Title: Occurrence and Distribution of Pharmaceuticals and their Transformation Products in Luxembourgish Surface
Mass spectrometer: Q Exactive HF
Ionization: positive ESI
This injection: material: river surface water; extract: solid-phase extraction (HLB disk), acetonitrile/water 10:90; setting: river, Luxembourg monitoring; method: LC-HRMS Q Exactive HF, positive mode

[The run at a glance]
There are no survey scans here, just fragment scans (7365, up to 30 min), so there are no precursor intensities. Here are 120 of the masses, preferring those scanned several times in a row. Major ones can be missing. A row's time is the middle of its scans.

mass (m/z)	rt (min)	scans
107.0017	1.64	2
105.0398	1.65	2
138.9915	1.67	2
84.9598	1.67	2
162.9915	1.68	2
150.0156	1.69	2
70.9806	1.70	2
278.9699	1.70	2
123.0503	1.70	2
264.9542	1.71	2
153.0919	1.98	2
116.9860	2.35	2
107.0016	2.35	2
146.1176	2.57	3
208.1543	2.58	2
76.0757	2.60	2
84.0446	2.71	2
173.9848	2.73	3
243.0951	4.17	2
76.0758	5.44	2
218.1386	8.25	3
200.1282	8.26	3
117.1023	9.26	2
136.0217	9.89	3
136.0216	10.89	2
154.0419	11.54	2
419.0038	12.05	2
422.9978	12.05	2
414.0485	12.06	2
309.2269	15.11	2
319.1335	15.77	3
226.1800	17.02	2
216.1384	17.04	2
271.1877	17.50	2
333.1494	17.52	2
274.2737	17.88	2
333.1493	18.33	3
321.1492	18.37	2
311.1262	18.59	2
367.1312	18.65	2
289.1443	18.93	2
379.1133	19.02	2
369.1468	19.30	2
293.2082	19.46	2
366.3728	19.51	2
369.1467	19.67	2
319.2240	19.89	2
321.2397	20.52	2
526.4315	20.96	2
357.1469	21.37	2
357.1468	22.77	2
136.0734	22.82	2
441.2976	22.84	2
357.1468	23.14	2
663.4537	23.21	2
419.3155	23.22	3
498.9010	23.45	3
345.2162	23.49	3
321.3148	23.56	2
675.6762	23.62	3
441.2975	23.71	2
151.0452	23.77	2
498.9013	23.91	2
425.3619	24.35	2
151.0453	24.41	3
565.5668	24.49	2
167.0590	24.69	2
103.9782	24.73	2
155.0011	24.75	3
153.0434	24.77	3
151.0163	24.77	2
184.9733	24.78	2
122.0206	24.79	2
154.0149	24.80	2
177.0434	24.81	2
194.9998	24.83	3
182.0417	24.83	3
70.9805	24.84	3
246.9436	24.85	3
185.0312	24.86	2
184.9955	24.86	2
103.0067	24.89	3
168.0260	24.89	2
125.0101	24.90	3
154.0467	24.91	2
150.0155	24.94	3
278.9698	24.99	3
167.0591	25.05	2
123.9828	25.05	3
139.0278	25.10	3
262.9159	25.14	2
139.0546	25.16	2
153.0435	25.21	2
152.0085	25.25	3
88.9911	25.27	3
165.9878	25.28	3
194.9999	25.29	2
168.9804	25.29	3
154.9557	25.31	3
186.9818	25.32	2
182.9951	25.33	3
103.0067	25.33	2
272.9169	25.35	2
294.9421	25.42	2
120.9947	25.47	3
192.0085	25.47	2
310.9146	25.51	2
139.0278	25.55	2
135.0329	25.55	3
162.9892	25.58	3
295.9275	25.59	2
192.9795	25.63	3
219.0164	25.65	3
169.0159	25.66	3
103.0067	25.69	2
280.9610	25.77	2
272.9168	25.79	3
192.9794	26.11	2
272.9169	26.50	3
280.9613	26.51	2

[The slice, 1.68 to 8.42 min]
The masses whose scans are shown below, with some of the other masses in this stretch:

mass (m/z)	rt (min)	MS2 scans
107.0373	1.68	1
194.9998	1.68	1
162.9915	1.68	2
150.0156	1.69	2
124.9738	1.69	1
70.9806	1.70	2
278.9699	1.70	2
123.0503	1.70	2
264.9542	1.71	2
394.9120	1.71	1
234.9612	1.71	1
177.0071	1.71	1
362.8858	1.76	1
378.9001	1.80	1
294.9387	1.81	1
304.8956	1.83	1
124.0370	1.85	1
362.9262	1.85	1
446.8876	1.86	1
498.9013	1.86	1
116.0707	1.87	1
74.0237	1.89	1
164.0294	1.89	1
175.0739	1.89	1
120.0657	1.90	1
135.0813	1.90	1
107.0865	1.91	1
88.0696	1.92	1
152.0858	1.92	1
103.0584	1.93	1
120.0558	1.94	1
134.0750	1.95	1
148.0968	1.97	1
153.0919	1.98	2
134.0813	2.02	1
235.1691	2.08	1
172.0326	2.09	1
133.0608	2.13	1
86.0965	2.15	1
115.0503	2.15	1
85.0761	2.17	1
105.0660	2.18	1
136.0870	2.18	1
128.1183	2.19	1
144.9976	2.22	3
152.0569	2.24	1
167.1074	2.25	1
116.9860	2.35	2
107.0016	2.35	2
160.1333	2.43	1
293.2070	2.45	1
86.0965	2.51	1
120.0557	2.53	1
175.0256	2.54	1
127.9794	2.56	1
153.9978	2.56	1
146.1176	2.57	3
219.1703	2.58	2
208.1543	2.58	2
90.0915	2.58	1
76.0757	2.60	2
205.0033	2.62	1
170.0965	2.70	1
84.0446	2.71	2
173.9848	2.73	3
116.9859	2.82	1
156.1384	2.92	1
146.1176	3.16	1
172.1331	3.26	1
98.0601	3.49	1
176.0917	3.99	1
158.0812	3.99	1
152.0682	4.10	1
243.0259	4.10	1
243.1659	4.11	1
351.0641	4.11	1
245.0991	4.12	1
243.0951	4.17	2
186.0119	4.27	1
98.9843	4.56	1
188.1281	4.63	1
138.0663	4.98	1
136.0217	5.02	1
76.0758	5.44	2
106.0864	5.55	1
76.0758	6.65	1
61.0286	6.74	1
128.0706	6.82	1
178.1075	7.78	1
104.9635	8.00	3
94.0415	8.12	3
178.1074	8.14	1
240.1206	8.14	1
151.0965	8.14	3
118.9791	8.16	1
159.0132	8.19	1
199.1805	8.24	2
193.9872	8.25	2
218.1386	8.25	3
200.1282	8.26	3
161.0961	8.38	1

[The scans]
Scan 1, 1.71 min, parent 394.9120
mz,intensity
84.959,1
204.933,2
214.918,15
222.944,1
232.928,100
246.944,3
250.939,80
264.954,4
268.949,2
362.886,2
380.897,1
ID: Likely inorganic or metal-containing ion.

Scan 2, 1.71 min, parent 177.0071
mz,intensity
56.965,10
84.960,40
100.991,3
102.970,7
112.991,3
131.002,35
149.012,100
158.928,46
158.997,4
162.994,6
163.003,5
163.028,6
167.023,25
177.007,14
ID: Likely metal adduct ion.

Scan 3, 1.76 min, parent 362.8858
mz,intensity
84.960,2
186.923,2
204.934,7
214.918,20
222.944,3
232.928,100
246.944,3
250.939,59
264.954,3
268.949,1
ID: Likely inorganic or metal-containing ion.

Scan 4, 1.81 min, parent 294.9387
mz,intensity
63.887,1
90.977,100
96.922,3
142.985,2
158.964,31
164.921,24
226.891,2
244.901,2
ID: Likely salt cluster ion.

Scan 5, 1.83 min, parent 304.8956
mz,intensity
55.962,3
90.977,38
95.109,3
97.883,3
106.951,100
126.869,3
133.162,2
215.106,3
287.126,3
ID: Likely inorganic or metal-containing ion.

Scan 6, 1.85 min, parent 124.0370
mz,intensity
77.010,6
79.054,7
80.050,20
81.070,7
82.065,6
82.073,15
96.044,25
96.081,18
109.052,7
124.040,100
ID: Unknown.

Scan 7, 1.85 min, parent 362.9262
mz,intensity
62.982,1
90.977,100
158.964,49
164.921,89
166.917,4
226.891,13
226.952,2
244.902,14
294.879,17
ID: Likely salt cluster ion.

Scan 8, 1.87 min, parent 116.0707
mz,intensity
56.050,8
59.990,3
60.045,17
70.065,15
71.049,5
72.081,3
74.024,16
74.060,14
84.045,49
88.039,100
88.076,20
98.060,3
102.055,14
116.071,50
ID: Ion formula C5H10NO2+; adduct and structure open.

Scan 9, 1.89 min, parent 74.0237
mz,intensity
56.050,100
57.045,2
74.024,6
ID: Ion formula C2H4NO2+; adduct and structure open. Possibly formed in the source. Much of the strong signal is not assigned to this ion.

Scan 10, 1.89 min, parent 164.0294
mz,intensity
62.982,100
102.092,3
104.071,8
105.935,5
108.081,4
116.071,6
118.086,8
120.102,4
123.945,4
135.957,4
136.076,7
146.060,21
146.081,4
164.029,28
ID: Not annotated.

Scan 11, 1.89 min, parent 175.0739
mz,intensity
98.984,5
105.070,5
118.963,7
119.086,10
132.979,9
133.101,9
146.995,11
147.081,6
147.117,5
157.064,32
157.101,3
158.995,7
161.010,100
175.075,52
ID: Mass differences fit H2O to 157.064. Ion C11H11O2+, likely [M+H]+ of C11H10O2; structure open.

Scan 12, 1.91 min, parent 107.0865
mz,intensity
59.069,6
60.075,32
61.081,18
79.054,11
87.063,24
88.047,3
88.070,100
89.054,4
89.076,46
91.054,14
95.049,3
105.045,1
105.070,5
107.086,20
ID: Mass differences fit C2H4 to 79.054, CH2O2 to 61.081. Fragments with one fitting formula: 105.070 C8H9+, 91.054 C7H7+, 79.054 C6H7+.

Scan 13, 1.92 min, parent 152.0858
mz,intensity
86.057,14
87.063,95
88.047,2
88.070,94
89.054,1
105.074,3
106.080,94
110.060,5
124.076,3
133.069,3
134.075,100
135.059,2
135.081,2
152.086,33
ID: Mass differences fit H2O to 134.075, CH2O2 to 106.080, CH2O2 + H2O to 88.070.

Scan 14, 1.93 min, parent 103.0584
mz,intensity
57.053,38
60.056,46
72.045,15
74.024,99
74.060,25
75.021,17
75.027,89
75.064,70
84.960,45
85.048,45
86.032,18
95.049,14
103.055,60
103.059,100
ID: Mass differences fit H2O to 85.048, CO to 75.064, C2H4 to 75.027, CH2O2 to 57.053. Ion formula C4H8NO2+; adduct and structure open. The selected precursor is its M+1 isotope peak.

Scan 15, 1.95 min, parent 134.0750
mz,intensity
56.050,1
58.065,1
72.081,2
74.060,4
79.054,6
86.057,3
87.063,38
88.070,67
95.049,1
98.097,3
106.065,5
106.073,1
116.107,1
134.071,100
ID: Mass differences fit CH2O2 to 88.070.

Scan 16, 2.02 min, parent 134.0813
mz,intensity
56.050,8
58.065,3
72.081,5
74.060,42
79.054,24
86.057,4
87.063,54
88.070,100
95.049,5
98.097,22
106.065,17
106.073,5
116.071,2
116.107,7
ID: Mass differences fit C2H4O2 to 74.060. Fragments with one fitting formula: 74.060 C3H8NO+, 72.081 C4H10N+, 56.050 C3H6N+.

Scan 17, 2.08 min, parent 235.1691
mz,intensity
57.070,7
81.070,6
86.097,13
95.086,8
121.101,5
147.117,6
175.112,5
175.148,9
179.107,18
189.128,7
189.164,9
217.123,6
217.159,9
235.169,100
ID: Mass differences fit H2O to 217.159, CH2O2 to 189.164, C4H8 to 179.107, C2H4O2 to 175.148. Fragments with one fitting formula: 147.117 C11H15+, 95.086 C7H11+, 86.097 C5H12N+, 81.070 C6H9+, 57.070 C4H9+. Possible markers: 86.097 (leucine or isoleucine immonium).

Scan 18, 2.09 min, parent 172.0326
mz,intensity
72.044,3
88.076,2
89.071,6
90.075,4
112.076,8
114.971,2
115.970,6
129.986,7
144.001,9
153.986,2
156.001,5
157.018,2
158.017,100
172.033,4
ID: Likely metal adduct ion.

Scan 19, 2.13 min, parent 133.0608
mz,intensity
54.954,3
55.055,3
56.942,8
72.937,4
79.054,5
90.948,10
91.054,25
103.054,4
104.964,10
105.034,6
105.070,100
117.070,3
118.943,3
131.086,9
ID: Fragments with one fitting formula: 79.054 C6H7+.

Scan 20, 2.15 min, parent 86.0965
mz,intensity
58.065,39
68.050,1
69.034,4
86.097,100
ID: Mass differences fit C2H4 to 58.065. Ion C5H12N+, likely [M+H]+ of C5H11N; structure open. Likely class: Organonitrogen compounds.
Chance of each structure for C5H11N [M+H]+:
- 2-ethyl-1-methylaziridine, CCC1CN1C: 0.06
- N-ethylcyclopropanamine, CCNC1CC1: 0.03
- 2-ethyl-3-methylaziridine, CCC1NC1C: 0.03
- not listed: 0.88

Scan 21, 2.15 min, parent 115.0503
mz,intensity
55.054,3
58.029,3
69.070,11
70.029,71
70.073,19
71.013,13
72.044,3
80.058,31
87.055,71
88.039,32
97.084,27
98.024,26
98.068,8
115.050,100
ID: Mass differences fit NH3 to 98.024, HCN to 88.039, CO to 87.055, CH3NO to 70.029. Ion C4H7N2O2+, likely [M+H]+ of C4H6N2O2; structure open.
Chance of each structure for C4H6N2O2 [M+H]+:
- 3-amino-5-hydroxy-3,4-dihydropyrrol-2-one, NC1CC(O)=NC1=O: 0.06
- 2,5-Diketopiperazine, OC1=NCC(O)=NC1: 0.04
- not listed: 0.90

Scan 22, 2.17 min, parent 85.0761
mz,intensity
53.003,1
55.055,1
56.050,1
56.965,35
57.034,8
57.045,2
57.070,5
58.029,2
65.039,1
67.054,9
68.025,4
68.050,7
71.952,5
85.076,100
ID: Mass differences fit NH3 to 68.050. Assigned ions: 68.050 C4H6N+, 57.045 C2H5N2+, 56.050 C3H6N+. Tentative composition C4H9N2+.

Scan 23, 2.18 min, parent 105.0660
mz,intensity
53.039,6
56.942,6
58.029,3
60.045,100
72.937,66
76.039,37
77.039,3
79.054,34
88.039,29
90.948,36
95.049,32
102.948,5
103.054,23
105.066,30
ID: Mass differences fit NH3 to 88.039, CH3NO to 60.045. Fragments with one fitting formula: 88.039 C3H6NO2+, 76.039 C2H6NO2+, 60.045 C2H6NO+, 53.039 C4H5+.

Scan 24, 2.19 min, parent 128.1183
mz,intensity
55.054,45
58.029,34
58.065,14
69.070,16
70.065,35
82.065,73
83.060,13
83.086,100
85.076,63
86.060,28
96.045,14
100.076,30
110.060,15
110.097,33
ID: Mass differences fit C2H7N to 83.060. Ion formula C6H14N3+; adduct and structure open.

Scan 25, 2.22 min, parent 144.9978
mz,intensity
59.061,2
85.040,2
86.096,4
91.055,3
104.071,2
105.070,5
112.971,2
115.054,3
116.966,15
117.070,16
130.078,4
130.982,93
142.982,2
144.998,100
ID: Likely inorganic or metal-containing ion.

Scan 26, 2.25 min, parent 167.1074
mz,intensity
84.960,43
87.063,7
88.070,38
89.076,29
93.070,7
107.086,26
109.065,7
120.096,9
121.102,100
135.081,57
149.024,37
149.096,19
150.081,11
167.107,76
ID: Mass differences fit H2O to 149.096, CH4O to 135.081, CH2O2 to 121.102, C2H4O2 to 107.086. Ion C10H15O2+, likely [M+H]+ of C10H14O2; structure open.

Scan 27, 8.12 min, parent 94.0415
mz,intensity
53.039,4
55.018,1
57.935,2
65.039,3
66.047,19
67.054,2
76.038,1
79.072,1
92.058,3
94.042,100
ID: Mass differences fit CO to 66.047. Fragments with one fitting formula: 65.039 C5H5+, 55.018 C3H3O+, 53.039 C4H5+.

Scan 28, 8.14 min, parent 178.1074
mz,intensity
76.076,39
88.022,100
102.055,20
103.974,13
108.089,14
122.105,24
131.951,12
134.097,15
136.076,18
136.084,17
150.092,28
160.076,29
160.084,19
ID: Fragments with one fitting formula: 102.055 C4H8NO2+, 76.076 C3H10NO+.

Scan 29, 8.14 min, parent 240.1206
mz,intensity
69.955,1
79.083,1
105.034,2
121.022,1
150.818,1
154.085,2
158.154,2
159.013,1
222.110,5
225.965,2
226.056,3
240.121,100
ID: Mass differences fit H2O to 222.110. Assigned product ions: 222.110 C10H17NNaO3+, 154.085 C6H13NNaO2+, 105.034 C7H5O+. Tentative composition C10H19NNaO4+.

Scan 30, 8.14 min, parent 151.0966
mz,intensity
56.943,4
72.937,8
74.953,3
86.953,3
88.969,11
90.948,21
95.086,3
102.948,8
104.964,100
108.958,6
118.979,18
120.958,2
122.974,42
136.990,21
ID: Ion C6H15O4+, likely [M+H]+ of C6H14O4; structure open. Much of the strong signal is not assigned to this ion.

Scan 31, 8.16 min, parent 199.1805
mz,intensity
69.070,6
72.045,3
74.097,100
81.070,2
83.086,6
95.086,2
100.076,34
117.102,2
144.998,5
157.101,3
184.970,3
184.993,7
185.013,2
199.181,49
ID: [M+H]+ of C11H22N2O; a weak lead is 3-cyclohexyl-1,1-diethylurea, CCN(CC)C(=O)NC1CCCCC1 or something close to it. Likely class: Organic carbonic acids and derivatives.
Chance of each structure for C11H22N2O [M+H]+:
- 3-cyclohexyl-1,1-diethylurea, CCN(CC)C(=O)NC1CCCCC1: 0.28
- not listed: 0.72

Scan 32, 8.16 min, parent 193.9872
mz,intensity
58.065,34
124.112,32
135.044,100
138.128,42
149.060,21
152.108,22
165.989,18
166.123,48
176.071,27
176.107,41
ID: Unassigned.

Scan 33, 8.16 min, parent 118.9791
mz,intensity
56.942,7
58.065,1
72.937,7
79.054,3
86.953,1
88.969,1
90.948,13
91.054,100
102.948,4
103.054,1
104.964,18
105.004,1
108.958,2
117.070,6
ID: Mass differences fit C2H4 to 90.948.

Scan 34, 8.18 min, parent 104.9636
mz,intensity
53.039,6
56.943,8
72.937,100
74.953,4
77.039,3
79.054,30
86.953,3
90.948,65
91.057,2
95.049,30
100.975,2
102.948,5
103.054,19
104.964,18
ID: Reads as iron adduct ion (FeCH5O2+).

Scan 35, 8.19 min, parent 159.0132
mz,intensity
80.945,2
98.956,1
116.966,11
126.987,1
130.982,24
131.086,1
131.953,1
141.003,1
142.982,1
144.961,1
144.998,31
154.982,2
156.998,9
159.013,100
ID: Mass differences fit C2H4 to 130.982, C3H6 to 116.966.

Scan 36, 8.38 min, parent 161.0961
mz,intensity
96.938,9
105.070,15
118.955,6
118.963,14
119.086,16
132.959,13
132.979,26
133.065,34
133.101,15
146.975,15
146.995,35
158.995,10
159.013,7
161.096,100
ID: Mass differences fit CO to 133.101, C2H4 to 133.065, C2H2O to 119.086. Tentative composition C11H13O+.

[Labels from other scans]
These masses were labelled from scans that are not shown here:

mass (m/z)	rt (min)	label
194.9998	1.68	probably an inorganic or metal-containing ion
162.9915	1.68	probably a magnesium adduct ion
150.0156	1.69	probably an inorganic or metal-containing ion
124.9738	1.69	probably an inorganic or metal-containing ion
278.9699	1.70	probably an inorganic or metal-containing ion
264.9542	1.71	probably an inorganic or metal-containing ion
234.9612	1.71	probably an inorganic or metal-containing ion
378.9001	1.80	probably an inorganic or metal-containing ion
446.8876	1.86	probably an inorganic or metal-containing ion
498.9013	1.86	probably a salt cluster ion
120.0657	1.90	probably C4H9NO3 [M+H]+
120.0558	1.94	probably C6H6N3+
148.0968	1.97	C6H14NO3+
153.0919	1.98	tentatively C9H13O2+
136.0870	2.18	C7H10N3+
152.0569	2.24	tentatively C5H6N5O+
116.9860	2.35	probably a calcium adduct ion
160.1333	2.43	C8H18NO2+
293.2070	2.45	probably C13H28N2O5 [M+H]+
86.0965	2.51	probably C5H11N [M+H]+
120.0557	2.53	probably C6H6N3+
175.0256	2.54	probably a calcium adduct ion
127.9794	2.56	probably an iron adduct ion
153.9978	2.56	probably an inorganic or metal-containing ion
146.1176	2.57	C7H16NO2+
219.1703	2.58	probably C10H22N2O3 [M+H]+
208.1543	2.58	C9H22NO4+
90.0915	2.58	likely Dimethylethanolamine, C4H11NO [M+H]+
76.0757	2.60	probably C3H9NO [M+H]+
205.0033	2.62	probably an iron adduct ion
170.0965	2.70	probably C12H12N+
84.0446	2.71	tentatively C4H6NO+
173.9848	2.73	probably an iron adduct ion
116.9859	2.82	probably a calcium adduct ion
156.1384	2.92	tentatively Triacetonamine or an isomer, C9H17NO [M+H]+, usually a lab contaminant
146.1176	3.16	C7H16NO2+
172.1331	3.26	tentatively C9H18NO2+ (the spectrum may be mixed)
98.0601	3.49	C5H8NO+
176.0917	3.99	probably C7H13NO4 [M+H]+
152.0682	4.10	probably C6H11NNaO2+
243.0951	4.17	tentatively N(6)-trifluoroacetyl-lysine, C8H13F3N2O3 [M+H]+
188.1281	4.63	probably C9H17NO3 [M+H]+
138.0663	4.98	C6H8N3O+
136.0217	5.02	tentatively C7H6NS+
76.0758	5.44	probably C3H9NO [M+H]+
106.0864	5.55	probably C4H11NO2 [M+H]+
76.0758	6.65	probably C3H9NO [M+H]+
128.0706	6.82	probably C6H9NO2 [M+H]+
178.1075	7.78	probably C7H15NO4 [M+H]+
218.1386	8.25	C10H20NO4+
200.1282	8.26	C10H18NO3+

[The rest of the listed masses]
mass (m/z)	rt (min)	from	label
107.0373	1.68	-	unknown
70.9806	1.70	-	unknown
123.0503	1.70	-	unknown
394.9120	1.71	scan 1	probably an inorganic or metal-containing ion
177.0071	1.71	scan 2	probably a metal adduct ion
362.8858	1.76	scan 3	probably an inorganic or metal-containing ion
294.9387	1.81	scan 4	probably a salt cluster ion
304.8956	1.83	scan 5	probably an inorganic or metal-containing ion
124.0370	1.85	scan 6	unknown
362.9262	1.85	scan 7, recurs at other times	probably a salt cluster ion (perhaps background, or a peak's tail)
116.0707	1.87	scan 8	C5H10NO2+
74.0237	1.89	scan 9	probably C2H4NO2+ (the spectrum may be mixed)
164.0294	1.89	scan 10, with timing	probably [M+2Na-H]+ of the molecule that gives 120.0657 (C4H9NO3)
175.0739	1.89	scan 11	probably C11H10O2 [M+H]+
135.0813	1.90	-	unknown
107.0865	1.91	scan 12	unknown
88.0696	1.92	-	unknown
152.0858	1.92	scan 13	unknown
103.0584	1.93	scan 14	perhaps an isotope peak of C4H8NO2+
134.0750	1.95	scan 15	unknown
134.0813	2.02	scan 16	unknown
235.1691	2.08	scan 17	unknown
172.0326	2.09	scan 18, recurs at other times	probably a metal adduct ion (perhaps background, or a peak's tail)
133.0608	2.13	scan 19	unknown
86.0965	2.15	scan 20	probably C5H11N [M+H]+
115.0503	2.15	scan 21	probably C4H6N2O2 [M+H]+
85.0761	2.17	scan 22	tentatively C4H9N2+
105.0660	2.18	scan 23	unknown
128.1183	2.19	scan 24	probably C6H14N3+
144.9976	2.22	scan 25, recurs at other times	probably an inorganic or metal-containing ion (perhaps background, or a peak's tail)
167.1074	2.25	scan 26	probably C10H14O2 [M+H]+
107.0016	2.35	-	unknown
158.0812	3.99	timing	probably [M+H-H2O]+ of the molecule that gives 176.0917 (C7H13NO4)
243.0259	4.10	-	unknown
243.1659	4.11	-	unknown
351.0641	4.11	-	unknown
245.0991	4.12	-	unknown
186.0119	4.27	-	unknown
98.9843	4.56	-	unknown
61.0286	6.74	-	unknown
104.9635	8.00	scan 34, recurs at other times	probably an iron adduct ion (perhaps background, or a peak's tail)
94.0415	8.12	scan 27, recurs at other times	unknown (perhaps background, or a peak's tail)
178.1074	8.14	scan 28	unknown
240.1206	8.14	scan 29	tentatively C10H19NNaO4+
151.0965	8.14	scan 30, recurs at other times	probably C6H14O4 [M+H]+ (the spectrum may be mixed) (perhaps background, or a peak's tail)
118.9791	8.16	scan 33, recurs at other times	unknown (perhaps background, or a peak's tail)
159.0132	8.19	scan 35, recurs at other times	unknown (perhaps background, or a peak's tail)
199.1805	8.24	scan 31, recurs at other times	tentatively 3-cyclohexyl-1,1-diethylurea or an isomer, C11H22N2O [M+H]+ (perhaps background, or a peak's tail)
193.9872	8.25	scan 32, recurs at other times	unknown (perhaps background, or a peak's tail)
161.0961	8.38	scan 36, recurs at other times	tentatively C11H13O+ (perhaps background, or a peak's tail)

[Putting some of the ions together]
- At 1.90 min, 2 masses probably come from one molecule, C4H9NO3: 120.0657 [M+H]+ and 164.0294 [M+2Na-H]+.
- At 3.99 min, 2 masses probably come from one molecule, C7H13NO4: 176.0917 [M+H]+ and 158.0812 [M+H-H2O]+.